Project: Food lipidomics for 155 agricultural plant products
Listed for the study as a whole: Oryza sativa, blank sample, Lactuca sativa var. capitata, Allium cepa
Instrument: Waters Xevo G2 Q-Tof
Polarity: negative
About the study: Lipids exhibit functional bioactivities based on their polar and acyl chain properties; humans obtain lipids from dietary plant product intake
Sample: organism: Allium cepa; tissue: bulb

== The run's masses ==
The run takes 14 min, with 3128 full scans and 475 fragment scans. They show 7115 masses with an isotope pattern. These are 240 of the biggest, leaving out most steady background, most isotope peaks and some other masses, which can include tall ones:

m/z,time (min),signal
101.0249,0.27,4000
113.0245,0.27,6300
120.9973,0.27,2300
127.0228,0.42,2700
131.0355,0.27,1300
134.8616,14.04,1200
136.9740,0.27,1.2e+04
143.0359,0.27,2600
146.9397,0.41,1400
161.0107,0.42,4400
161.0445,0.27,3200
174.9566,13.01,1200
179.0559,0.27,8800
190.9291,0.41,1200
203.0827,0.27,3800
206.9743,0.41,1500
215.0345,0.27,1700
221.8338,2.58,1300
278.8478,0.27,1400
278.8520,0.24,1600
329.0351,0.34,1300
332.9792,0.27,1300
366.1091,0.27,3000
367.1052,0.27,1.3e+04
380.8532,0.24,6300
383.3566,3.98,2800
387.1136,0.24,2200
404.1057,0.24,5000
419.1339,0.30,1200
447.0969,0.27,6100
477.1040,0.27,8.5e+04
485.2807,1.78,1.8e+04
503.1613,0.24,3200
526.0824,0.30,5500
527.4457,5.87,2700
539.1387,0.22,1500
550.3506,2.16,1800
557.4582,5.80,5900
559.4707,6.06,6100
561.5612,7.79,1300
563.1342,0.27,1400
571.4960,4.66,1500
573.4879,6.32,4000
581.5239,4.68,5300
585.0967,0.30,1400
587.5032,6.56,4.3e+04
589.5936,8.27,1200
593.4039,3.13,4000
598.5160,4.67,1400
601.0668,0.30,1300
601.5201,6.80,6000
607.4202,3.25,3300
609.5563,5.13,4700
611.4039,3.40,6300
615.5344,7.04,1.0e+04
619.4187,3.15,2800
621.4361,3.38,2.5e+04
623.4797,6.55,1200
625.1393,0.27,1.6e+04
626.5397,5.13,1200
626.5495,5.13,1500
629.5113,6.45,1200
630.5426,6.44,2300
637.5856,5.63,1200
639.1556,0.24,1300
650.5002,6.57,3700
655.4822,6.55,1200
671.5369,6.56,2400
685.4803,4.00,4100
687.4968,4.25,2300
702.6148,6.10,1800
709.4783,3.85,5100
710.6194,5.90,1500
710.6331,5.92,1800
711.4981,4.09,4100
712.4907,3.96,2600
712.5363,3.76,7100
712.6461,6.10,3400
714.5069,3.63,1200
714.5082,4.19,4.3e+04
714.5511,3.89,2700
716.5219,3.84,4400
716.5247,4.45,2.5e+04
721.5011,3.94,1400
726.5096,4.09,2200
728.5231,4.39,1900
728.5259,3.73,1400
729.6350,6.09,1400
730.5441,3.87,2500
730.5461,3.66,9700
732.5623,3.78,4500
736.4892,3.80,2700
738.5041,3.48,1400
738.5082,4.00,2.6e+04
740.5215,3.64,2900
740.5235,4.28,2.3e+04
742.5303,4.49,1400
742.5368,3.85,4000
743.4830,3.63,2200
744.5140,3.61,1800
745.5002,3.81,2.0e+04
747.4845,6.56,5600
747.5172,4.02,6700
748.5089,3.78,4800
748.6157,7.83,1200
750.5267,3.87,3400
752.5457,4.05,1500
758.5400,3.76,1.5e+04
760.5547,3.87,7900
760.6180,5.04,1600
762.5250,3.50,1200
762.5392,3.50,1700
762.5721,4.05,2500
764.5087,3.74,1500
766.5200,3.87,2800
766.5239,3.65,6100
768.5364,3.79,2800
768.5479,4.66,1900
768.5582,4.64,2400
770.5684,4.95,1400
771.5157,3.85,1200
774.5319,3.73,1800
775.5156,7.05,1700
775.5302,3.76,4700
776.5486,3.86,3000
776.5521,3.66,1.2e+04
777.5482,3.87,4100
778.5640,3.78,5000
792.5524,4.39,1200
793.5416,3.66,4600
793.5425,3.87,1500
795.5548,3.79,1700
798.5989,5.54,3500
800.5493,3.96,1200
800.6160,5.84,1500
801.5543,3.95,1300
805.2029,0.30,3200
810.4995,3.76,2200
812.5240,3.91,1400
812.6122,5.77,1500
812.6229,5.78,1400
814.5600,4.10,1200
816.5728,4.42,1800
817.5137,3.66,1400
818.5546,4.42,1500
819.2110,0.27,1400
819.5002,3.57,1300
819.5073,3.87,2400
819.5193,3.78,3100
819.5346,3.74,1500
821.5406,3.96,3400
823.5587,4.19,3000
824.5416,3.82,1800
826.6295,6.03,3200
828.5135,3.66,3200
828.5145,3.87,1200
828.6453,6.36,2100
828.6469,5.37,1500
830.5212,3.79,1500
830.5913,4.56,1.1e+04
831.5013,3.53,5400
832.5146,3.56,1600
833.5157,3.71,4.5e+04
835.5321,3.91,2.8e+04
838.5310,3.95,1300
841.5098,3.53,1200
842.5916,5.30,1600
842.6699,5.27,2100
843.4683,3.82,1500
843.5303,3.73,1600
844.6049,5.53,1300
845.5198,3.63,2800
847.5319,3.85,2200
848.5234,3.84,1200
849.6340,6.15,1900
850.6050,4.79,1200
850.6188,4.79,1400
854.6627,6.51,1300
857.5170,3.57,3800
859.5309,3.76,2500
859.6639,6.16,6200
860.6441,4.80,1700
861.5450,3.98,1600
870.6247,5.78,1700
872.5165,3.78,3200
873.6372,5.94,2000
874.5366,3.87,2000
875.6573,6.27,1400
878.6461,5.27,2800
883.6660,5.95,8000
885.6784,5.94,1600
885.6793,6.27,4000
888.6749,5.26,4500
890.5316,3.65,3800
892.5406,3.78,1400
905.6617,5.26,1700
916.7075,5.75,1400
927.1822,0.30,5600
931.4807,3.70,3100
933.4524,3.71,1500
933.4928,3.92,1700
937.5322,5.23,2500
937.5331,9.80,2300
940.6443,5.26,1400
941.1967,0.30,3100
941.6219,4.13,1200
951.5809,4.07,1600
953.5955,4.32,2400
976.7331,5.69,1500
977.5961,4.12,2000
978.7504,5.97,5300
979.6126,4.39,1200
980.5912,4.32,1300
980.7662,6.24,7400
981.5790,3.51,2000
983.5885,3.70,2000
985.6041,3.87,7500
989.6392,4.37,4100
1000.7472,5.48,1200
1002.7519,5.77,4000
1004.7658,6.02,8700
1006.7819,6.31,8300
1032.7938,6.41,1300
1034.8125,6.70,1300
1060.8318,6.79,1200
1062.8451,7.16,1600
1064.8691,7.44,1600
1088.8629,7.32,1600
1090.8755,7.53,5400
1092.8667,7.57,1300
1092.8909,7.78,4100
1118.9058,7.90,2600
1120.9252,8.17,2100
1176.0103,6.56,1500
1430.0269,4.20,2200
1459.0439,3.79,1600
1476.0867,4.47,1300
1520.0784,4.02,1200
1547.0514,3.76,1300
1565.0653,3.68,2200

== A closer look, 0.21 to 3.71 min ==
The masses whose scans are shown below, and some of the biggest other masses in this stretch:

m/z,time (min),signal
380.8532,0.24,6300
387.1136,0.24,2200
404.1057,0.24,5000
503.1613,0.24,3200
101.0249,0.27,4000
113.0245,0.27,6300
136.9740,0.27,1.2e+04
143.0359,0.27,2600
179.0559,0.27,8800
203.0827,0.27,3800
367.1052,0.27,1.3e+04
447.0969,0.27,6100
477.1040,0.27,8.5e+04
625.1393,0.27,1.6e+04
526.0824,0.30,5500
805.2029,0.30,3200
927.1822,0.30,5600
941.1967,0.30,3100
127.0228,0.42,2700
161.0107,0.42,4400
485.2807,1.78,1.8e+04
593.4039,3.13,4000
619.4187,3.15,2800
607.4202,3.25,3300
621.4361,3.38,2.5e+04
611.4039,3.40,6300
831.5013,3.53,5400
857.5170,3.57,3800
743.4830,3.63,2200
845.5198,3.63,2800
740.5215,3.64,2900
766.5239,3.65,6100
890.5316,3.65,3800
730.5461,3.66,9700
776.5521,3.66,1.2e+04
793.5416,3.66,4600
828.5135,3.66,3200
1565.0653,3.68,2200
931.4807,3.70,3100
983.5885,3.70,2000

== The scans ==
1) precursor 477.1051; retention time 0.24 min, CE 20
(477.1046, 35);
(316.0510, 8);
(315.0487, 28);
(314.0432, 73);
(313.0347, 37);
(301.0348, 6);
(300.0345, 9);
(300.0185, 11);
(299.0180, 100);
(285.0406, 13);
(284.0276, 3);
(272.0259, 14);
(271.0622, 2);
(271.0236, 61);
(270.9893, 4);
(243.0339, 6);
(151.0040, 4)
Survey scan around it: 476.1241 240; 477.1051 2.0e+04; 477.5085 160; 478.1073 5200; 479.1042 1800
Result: [M-H]- of C22H22O12: Isorhamnetin-3-O-glucoside, COc1cc(-c2oc3cc(O)cc(O)c3c(=O)c2OC2OC(CO)C(O)C(O)C2O)ccc1O, or an isomer much like it. (p = 0.97). Class: Flavonoids.
Peak formulas, by exact mass: 285.0406: C15H9O6-; 301.0348: C15H9O7-; 313.0347: C16H9O7-; 314.0432: C16H10O7-•; 477.1046: C22H21O12- precursor
Possible structures for C22H22O12 [M-H]- (probability): Isorhamnetin-3-O-glucoside, COc1cc(-c2oc3cc(O)cc(O)c3c(=O)c2OC2OC(CO)C(O)C(O)C2O)ccc1O: 0.44; isorhamnetin 4'-O-glucopyranoside, COc1cc(-c2oc3cc(O)cc(O)c3c(=O)c2O)ccc1OC1OC(CO)C(O)C(O)C1O: 0.04; none of these: 0.52

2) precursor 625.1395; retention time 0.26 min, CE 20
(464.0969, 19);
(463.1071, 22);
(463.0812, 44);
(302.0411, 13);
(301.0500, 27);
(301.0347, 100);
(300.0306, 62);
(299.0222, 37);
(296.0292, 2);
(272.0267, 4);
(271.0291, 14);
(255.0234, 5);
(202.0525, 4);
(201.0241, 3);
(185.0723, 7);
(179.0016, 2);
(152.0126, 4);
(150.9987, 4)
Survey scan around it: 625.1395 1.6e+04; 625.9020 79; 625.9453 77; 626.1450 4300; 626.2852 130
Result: Likely formula C27H30O17 ([M-H]-, ion C27H29O17-). A better scan would help confirm this. (p = 0.92).
Peak formulas, by exact mass: 271.0291: C7H11O11-; 301.0347: C15H9O7-; 463.1071: C18H23O14-; 464.0969: C21H20O12-•
Possible structures for C27H30O17 [M-H]- (probability): q-Gal-glu, O=c1c(OC2OC(CO)C(O)C(O)C2O)c(-c2ccc(O)c(O)c2)oc2cc(OC3OC(CO)C(O)C(O)C3O)cc(O)c12: 0.05; Quercetin-3,4'-O-di-beta-glucoside, O=c1c(OC2OC(CO)C(O)C(O)C2O)c(-c2ccc(OC3OC(CO)C(O)C(O)C3O)c(O)c2)oc2cc(O)cc(O)c12: 0.05; Vicinin 2, O=c1cc(-c2ccc(O)cc2)oc2c(OC3OC(CO)C(O)C(O)C3O)c(O)c(OC3OC(CO)C(O)C(O)C3O)c(O)c12: 0.04; Linocinamarin, O=c1c(OC2OC(CO)C(O)C(O)C2O)c(-c2ccc(O)cc2)oc2c(OC3OC(CO)C(O)C(O)C3O)c(O)cc(O)c12: 0.03; none of these: 0.83

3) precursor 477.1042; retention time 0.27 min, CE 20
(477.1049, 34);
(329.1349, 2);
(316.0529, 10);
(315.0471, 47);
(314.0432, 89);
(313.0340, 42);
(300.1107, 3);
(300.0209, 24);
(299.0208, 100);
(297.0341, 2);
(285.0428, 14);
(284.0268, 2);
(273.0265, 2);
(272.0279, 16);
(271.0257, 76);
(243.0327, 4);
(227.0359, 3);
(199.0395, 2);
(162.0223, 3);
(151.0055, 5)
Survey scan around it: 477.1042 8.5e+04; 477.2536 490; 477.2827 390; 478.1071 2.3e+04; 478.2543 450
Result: [M-H]- of C22H22O12: Isorhamnetin-3-O-glucoside, COc1cc(-c2oc3cc(O)cc(O)c3c(=O)c2OC2OC(CO)C(O)C(O)C2O)ccc1O, or an isomer much like it. (p = 0.98). Class: Flavonoids.
Peak formulas, by exact mass: 313.0340: C16H9O7-; 314.0432: C16H10O7-•; 477.1049: C22H21O12- precursor
Possible structures for C22H22O12 [M-H]- (probability): Isorhamnetin-3-O-glucoside, COc1cc(-c2oc3cc(O)cc(O)c3c(=O)c2OC2OC(CO)C(O)C(O)C2O)ccc1O: 0.44; isorhamnetin 4'-O-glucopyranoside, COc1cc(-c2oc3cc(O)cc(O)c3c(=O)c2O)ccc1OC1OC(CO)C(O)C(O)C1O: 0.04; none of these: 0.52

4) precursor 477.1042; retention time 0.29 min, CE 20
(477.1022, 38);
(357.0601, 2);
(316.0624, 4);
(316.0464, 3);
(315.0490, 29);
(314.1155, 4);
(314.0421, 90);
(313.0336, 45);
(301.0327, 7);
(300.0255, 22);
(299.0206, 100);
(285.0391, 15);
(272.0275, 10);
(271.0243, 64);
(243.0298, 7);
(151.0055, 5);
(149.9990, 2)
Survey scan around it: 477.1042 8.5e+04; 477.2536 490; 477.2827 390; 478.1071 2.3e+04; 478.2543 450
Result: [M-H]- of C22H22O12: Isorhamnetin-3-O-glucoside, COc1cc(-c2oc3cc(O)cc(O)c3c(=O)c2OC2OC(CO)C(O)C(O)C2O)ccc1O, or an isomer much like it. (p = 0.98). Class: Flavonoids.
Peak formulas, by exact mass: 243.0298: C13H7O5-; 285.0391: C15H9O6-; 313.0336: C16H9O7-; 314.0421: C16H10O7-•; 477.1022: C22H21O12- precursor
Possible structures for C22H22O12 [M-H]- (probability): Isorhamnetin-3-O-glucoside, COc1cc(-c2oc3cc(O)cc(O)c3c(=O)c2OC2OC(CO)C(O)C(O)C2O)ccc1O: 0.44; isorhamnetin 4'-O-glucopyranoside, COc1cc(-c2oc3cc(O)cc(O)c3c(=O)c2O)ccc1OC1OC(CO)C(O)C(O)C1O: 0.04; none of these: 0.52

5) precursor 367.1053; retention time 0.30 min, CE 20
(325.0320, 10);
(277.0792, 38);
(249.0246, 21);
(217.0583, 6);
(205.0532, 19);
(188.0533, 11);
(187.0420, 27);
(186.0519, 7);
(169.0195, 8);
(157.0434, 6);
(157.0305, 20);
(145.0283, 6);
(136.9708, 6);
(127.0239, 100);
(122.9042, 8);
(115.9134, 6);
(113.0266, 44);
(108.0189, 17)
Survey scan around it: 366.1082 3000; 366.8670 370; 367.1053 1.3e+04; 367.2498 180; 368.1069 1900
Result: Precursor loses C6H10O5 to 205.0532, C6H12O6 to 187.0420.

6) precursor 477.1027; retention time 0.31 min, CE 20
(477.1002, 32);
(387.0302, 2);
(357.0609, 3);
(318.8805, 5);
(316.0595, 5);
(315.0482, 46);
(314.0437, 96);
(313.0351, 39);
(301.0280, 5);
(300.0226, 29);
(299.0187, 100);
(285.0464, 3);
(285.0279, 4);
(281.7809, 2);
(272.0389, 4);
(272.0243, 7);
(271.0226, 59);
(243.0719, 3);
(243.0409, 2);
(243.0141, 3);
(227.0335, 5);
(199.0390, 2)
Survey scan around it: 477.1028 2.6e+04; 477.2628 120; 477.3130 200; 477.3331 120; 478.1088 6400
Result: [M-H]- of C22H22O12: Rhamnetin 3-galactoside, COc1cc(O)c2c(=O)c(OC3OC(CO)C(O)C(O)C3O)c(-c3ccc(O)c(O)c3)oc2c1, or an isomer much like it. (p = 0.96). Class: Flavonoids.
Peak formulas, by exact mass: 313.0351: C16H9O7-; 314.0437: C16H10O7-•; 477.1002: C22H21O12- precursor
Possible structures for C22H22O12 [M-H]- (probability): Rhamnetin 3-galactoside, COc1cc(O)c2c(=O)c(OC3OC(CO)C(O)C(O)C3O)c(-c3ccc(O)c(O)c3)oc2c1: 0.46; Azaleatin 3-O-glucoside, COc1cc(O)cc2oc(-c3ccc(O)c(O)c3)c(OC3OC(CO)C(O)C(O)C3O)c(=O)c12: 0.03; none of these: 0.51

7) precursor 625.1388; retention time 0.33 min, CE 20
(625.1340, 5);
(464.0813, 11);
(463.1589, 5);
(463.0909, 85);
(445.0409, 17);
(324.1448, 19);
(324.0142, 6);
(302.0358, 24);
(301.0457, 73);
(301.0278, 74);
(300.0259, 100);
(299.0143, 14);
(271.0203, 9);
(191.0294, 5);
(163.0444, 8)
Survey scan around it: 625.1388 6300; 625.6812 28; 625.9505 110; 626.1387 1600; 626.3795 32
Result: Likely formula C27H30O17 ([M-H]-, ion C27H29O17-). (p = 0.99). Class: Flavonoids.
Peak formulas, by exact mass: 300.0259: C15H8O7-•; 445.0409: C20H13O12-; 463.1589: C23H27O10-; 464.0813: C17H20O15-•; 625.1340: C27H29O17- precursor
Possible structures for C27H30O17 [M-H]- (probability): q-Gal-glu, O=c1c(OC2OC(CO)C(O)C(O)C2O)c(-c2ccc(O)c(O)c2)oc2cc(OC3OC(CO)C(O)C(O)C3O)cc(O)c12: 0.06; Quercetin-3,4'-O-di-beta-glucoside, O=c1c(OC2OC(CO)C(O)C(O)C2O)c(-c2ccc(OC3OC(CO)C(O)C(O)C3O)c(O)c2)oc2cc(O)cc(O)c12: 0.05; Vicinin 2, O=c1cc(-c2ccc(O)cc2)oc2c(OC3OC(CO)C(O)C(O)C3O)c(O)c(OC3OC(CO)C(O)C(O)C3O)c(O)c12: 0.04; Linocinamarin, O=c1c(OC2OC(CO)C(O)C(O)C2O)c(-c2ccc(O)cc2)oc2c(OC3OC(CO)C(O)C(O)C3O)c(O)cc(O)c12: 0.03; none of these: 0.82

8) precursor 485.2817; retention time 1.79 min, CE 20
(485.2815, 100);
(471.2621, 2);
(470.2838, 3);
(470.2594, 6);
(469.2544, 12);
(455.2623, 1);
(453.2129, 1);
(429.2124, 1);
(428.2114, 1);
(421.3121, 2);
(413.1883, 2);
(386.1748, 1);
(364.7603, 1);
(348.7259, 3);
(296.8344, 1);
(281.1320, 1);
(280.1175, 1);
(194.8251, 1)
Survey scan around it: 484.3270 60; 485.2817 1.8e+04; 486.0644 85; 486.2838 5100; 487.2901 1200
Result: Ion formula probably C29H42O4P-. A better scan would help confirm this.

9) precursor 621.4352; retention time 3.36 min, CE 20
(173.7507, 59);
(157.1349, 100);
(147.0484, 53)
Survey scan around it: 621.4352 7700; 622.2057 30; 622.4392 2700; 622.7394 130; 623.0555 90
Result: The ion is C36H61O8-. A better scan would help confirm this. Some main peaks are unassigned, so the spectrum may be mixed.

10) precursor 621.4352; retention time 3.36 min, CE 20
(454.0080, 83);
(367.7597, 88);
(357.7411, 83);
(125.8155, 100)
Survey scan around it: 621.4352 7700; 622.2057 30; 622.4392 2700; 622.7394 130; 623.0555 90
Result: Ion formula probably C36H61O8-. Some main peaks are unassigned, so the spectrum may be mixed.

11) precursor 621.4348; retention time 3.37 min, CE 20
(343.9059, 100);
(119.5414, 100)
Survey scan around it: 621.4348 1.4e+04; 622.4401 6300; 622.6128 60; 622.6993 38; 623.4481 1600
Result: The ion is C36H61O8-. A better scan would help confirm this. Some main peaks are unassigned, so the spectrum may be mixed.

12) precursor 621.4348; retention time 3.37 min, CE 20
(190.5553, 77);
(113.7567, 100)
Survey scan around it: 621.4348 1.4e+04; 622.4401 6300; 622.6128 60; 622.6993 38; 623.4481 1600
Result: The ion is C36H61O8-. A better scan would help confirm this. Some main peaks are unassigned, so the spectrum may be mixed.

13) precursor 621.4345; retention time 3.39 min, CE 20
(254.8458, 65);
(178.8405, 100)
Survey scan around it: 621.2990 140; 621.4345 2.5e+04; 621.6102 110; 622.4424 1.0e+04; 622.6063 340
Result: The ion is C36H61O8-. A better scan would help confirm this. Some main peaks are unassigned, so the spectrum may be mixed.

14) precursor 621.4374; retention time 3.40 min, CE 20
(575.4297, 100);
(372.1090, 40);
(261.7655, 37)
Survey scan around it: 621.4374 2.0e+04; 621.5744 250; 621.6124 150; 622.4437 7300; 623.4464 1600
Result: The ion is C36H61O8-. (p = 0.95).
Peak formulas, by exact mass: 575.4297: C35H59O6- (loss of CH2O2)

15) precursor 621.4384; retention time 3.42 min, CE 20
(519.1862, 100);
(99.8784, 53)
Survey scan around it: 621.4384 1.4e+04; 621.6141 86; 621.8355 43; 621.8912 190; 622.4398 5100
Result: The ion is C36H61O8-. A better scan would help confirm this. Some main peaks are unassigned, so the spectrum may be mixed.

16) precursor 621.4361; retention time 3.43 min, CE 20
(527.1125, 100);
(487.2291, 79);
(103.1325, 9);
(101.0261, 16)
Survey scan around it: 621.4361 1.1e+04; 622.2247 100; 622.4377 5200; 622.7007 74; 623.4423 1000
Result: Ion formula probably C36H61O8-. Some main peaks are unassigned, so the spectrum may be mixed.

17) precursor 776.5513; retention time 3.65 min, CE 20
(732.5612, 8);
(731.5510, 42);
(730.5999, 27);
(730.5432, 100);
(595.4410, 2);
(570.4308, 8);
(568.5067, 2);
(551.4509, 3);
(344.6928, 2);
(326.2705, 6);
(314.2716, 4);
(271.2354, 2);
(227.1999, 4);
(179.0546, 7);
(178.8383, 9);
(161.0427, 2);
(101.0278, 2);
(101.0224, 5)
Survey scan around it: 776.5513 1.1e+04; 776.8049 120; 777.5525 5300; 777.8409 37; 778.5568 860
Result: The ion is C41H78NO12-. (p = 0.99).
Peak formulas, by exact mass: 314.2716: C18H36NO3-; 326.2705: C19H36NO3-; 730.5432: C40H76NO10- (loss of CH2O2); 732.5612: C40H78NO10- (loss of CO2)

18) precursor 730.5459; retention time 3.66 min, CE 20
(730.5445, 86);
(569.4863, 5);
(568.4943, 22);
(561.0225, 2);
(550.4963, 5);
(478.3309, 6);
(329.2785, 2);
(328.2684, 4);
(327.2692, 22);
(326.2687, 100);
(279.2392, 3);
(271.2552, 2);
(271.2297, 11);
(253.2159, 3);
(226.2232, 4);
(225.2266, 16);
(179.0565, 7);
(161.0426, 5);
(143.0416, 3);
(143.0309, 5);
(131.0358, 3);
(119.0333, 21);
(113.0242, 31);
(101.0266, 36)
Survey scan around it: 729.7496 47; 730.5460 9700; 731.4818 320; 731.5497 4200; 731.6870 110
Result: Appears at about the same time as scan 17, and together they fit one molecule, C40H77NO10, as [M+HCOO]- there and [M-H]- here. The ion is then C40H76NO10-.
Peak formulas, by exact mass: 113.0242: C5H5O3-; 179.0565: C6H11O6-; 271.2297: C19H29N-•; 326.2687: C19H36NO3-; 568.4943: C34H66NO5-; 730.5445: C40H76NO10- precursor

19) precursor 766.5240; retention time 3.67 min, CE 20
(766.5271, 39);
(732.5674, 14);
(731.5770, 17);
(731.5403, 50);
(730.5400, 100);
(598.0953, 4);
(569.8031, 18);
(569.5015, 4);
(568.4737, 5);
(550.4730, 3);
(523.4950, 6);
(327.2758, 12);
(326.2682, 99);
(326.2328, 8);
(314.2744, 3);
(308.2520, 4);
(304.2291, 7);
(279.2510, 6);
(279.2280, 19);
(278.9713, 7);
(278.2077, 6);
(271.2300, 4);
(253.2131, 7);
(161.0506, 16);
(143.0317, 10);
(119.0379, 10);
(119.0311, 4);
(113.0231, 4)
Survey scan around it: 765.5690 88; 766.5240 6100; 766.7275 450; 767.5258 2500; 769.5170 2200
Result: Appears at about the same time as scan 18, and the two masses fit one molecule, C40H77NO10, as [M-H]- there and [M+Cl]- here. So this ion is probably C40H77ClNO10-.

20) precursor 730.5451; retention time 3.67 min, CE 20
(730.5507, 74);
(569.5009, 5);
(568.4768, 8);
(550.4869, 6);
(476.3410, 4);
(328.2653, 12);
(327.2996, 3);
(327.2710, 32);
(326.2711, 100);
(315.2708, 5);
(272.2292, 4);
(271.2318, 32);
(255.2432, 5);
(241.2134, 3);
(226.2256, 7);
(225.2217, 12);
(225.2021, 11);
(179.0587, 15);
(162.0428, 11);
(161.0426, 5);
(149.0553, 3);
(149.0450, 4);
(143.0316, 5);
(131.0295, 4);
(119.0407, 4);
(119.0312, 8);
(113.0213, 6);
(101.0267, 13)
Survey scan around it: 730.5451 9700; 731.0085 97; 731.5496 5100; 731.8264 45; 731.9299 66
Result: Elutes with scan 17, and the two masses fit one molecule, C40H77NO10, as [M+HCOO]- there and [M-H]- here. That would make the ion C40H76NO10-.
Peak formulas, by exact mass: 149.0450: C5H9O5-; 179.0587: C9H9NO3-•; 225.2217: C15H29O-; 271.2318: C19H29N-•; 315.2708: C22H35O-; 326.2711: C19H36NO3-; 328.2653: C22H34NO-; 730.5507: C40H76NO10- precursor

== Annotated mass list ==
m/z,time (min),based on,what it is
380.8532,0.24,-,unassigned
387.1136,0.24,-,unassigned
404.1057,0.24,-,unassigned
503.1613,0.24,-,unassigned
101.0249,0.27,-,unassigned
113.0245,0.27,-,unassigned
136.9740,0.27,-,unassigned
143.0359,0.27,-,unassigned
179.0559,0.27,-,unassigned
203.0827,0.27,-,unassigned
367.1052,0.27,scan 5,unassigned
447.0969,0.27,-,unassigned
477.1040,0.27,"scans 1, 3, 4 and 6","Isorhamnetin-3-O-glucoside or an isomer, C22H22O12 [M-H]-"
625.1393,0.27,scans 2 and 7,probably C27H30O17 [M-H]-
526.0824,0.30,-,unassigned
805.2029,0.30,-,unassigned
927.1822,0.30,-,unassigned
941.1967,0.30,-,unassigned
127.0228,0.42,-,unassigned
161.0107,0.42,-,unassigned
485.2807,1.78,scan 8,tentatively C29H42O4P-
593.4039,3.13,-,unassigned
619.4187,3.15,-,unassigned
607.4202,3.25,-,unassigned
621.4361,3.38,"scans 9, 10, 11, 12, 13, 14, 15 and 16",probably C36H61O8- (the spectrum may be mixed)
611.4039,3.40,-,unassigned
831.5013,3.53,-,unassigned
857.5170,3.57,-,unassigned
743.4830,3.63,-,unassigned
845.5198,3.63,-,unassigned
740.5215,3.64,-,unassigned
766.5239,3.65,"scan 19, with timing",probably [M+Cl]- of the molecule that gives 730.5461 (C40H77NO10)
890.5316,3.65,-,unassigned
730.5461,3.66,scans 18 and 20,probably C40H77NO10 [M-H]-
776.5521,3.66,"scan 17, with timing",probably [M+HCOO]- of the molecule that gives 730.5461 (C40H77NO10)
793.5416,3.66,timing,probably [M+NO3]- of the molecule that gives 730.5461 (C40H77NO10)
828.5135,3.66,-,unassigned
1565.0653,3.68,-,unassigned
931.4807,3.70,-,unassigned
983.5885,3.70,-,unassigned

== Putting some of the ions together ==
- At 3.66 min, 4 masses probably come from one molecule, C40H77NO10: 730.5461 [M-H]-, 776.5521 [M+HCOO]-, 766.5239 [M+Cl]- and 793.5416 [M+NO3]-.